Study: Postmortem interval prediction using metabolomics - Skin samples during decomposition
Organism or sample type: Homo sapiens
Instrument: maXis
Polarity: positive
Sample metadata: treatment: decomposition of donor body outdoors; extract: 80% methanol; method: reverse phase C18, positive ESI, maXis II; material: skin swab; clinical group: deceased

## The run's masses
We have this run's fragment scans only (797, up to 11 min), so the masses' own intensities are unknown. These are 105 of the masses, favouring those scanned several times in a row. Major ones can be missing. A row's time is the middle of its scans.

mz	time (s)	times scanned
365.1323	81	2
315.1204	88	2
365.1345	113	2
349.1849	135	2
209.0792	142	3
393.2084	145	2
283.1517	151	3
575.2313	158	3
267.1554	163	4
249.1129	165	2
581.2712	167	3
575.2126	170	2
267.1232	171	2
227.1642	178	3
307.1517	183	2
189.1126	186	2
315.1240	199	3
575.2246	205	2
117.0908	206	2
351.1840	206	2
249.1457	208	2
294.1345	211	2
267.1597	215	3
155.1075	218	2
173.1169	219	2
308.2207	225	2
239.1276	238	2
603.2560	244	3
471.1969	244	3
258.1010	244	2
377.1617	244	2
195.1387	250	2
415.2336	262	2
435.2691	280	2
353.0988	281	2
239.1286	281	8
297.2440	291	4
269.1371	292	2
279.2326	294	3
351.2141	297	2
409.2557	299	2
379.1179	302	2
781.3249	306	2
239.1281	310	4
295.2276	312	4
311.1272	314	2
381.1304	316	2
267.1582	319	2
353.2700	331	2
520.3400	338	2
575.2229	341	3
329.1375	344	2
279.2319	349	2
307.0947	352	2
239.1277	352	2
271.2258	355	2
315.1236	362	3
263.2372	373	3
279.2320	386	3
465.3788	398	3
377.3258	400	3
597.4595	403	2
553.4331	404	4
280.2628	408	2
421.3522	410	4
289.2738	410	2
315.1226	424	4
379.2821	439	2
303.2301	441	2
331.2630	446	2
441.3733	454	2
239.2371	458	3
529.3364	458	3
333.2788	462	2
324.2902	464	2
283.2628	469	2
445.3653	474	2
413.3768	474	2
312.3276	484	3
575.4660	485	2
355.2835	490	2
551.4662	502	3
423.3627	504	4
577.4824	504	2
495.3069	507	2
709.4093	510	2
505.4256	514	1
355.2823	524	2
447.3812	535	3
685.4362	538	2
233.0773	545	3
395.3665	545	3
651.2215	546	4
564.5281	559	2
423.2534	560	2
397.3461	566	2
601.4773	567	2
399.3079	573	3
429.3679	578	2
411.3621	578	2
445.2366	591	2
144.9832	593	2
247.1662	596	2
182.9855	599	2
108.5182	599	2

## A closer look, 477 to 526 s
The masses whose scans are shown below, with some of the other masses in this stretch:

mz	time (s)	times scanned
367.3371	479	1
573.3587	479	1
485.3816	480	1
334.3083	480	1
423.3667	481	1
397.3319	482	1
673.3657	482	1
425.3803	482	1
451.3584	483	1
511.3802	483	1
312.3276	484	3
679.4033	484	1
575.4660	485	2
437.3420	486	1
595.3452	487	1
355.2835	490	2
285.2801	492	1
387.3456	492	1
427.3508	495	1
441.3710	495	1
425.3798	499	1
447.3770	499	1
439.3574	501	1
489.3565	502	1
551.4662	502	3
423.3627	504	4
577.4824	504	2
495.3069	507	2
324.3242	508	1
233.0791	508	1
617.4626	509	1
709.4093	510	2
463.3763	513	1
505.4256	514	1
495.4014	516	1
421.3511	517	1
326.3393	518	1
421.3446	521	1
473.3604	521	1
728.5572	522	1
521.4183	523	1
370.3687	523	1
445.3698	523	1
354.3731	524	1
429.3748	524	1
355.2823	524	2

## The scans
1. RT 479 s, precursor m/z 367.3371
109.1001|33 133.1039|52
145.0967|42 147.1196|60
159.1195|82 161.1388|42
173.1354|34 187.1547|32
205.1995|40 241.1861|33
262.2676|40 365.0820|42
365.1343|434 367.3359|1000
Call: Tentative composition C27H43+. This scan alone may not settle the call.

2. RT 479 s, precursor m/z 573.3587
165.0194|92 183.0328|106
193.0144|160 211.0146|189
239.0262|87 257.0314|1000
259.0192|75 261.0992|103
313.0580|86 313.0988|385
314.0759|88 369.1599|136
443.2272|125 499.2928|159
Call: Tentative composition C30H53O10+. This scan alone may not settle the call. Estimated probability 0.72.
Peak assignments: 165.0194 C8H5O4+; 193.0144 C9H5O5+; 257.0314 C10H9O8+; 261.0992 C11H17O7+; 443.2272 C22H35O9+; 499.2928 C26H43O9+ loss of C4H10O

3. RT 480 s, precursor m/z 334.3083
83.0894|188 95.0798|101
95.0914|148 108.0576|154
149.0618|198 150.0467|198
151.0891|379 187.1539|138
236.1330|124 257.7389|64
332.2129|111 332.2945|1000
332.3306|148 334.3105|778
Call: Composition C20H41NNaO+; not identified further. This ion alone may not settle the call.

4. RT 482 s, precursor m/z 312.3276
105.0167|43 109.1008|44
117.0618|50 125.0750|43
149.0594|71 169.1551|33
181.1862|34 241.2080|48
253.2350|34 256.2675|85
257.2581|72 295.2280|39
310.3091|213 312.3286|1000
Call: Tentative composition C20H42NO+. This scan alone may not settle the call.

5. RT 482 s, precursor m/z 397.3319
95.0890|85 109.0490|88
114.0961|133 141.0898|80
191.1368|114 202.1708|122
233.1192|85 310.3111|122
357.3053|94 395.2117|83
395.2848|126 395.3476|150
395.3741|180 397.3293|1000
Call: Tentative composition C24H45O4+. This scan alone may not settle the call.

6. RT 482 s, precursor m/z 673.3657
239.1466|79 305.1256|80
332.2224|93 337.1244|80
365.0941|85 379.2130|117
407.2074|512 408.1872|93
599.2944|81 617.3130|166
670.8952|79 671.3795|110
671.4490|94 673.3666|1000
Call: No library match. Tentative formulas, best first: C41H50N2NaO5+, score 0.10.

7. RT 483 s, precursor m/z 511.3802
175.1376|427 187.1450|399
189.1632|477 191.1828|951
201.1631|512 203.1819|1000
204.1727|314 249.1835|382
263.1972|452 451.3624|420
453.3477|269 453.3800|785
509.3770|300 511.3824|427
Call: Tentative composition C33H51O4+. This scan alone may not settle the call. Some main peaks are unassigned, so the spectrum may be mixed.

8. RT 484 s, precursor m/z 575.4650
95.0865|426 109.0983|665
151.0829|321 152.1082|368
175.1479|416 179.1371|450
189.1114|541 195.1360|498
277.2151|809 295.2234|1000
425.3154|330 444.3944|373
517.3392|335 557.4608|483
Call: Composition C36H63O5+; not identified further. This scan alone may not settle the call. Some main peaks are unassigned, so the spectrum may be mixed.

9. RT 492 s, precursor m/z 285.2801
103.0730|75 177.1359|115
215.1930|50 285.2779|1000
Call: Composition C18H37O2+; not identified further. This scan alone may not settle the call.

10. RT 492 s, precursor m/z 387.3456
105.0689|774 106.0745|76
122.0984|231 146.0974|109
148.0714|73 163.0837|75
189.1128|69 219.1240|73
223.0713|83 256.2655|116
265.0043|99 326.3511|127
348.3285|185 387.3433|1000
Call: Tentative composition C26H44NO+. What was isolated is the M+1 isotope of that ion. Estimated probability 0.58.

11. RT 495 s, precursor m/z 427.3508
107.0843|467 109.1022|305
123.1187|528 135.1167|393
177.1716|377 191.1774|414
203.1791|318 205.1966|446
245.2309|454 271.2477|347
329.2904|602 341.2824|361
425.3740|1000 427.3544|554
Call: Tentative composition C29H47O2+. This scan alone may not settle the call. Some main peaks are unassigned, so the spectrum may be mixed.

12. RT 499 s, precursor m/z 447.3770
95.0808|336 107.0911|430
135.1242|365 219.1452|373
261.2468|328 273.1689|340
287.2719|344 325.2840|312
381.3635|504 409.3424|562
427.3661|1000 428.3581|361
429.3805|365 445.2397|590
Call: Tentative composition C29H51O3+. This scan alone may not settle the call. Some main peaks are unassigned, so the spectrum may be mixed.

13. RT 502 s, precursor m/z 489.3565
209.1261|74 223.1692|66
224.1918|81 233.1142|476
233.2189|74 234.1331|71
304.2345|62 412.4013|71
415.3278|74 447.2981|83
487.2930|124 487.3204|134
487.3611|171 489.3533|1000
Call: Tentative composition C28H50NaO5+. This scan alone may not settle the call.

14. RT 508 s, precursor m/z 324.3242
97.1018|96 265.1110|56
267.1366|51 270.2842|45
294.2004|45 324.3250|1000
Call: Tentative composition C21H42NO+.

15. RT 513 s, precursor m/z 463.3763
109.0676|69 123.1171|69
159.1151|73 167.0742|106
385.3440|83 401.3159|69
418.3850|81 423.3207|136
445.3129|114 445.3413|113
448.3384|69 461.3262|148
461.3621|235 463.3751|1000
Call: Tentative composition C29H51O4+. This scan alone may not settle the call.

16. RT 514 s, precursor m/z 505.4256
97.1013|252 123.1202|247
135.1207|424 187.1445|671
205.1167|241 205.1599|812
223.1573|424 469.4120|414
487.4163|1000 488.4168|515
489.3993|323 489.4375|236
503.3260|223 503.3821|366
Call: Tentative composition C32H57O4+. Some main peaks are unassigned, so the spectrum may be mixed.

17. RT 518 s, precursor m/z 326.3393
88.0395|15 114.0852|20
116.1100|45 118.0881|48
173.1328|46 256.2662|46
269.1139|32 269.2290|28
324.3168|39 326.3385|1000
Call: Tentative composition C21H44NO+. This scan alone may not settle the call.

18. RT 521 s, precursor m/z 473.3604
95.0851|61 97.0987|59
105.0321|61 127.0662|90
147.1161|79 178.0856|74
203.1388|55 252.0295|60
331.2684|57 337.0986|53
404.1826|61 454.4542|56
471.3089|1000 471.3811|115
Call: Tentative composition C30H49O4+. This scan alone may not settle the call. Some main peaks are unassigned, so the spectrum may be mixed.

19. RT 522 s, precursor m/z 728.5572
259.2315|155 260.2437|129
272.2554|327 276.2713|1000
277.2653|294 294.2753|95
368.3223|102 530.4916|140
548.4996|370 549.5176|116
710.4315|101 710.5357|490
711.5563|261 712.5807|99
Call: Likely the lipid HexCer 35:2;O3 (C41H77NO9, [M+H]+). This scan alone may not settle the call. Estimated probability 0.71.
Peak assignments: 276.2713 C19H34N+; 530.4916 C35H64NO2+; 548.4996 C35H66NO3+

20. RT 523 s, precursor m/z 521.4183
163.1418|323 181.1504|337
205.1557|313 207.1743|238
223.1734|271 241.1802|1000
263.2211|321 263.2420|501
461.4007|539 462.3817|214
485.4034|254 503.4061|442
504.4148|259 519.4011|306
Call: Tentative composition C30H58NaO5+. This ion alone may not settle the call. Some main peaks are unassigned, so the spectrum may be mixed.

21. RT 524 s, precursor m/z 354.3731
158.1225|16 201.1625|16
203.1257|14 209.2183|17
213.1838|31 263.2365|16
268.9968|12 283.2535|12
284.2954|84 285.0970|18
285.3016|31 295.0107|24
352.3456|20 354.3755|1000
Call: Tentatively amylamine-C18:0, CCCCCCCCCCCCCCCCCC(=O)NCCCCC or a related isomer (C23H47NO, [M+H]+).

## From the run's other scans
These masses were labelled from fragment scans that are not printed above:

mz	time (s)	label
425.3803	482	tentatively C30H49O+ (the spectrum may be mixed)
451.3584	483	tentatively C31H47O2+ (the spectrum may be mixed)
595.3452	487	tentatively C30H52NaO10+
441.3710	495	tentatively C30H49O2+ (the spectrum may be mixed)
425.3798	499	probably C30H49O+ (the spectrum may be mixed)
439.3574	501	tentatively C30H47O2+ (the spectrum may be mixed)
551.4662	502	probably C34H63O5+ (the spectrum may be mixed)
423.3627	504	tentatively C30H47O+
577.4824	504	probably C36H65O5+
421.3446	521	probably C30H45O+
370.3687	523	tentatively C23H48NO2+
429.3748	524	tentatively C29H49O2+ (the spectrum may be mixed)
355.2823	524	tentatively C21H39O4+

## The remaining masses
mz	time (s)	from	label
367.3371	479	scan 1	tentatively C27H43+
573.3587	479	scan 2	tentatively C30H53O10+
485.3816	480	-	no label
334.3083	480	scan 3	probably C20H41NNaO+
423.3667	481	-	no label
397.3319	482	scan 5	tentatively C24H45O4+
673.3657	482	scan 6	no label
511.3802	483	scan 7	tentatively C33H51O4+ (the spectrum may be mixed)
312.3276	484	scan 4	tentatively C20H42NO+
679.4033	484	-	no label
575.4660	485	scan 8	probably C36H63O5+ (the spectrum may be mixed)
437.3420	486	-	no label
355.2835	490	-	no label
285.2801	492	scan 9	probably C18H37O2+
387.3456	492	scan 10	perhaps an isotope peak of C26H44NO+
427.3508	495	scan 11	tentatively C29H47O2+ (the spectrum may be mixed)
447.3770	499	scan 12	tentatively C29H51O3+ (the spectrum may be mixed)
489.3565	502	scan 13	tentatively C28H50NaO5+
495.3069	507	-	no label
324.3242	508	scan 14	tentatively C21H42NO+
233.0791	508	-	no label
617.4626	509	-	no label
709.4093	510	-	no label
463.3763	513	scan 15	tentatively C29H51O4+
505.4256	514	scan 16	tentatively C32H57O4+ (the spectrum may be mixed)
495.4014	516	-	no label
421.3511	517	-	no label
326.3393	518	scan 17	tentatively C21H44NO+
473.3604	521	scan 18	tentatively C30H49O4+ (the spectrum may be mixed)
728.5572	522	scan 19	likely HexCer 35:2;O3, C41H77NO9 [M+H]+
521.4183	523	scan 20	tentatively C30H58NaO5+ (the spectrum may be mixed)
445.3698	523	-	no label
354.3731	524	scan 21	tentatively amylamine-C18:0 or an isomer, C23H47NO [M+H]+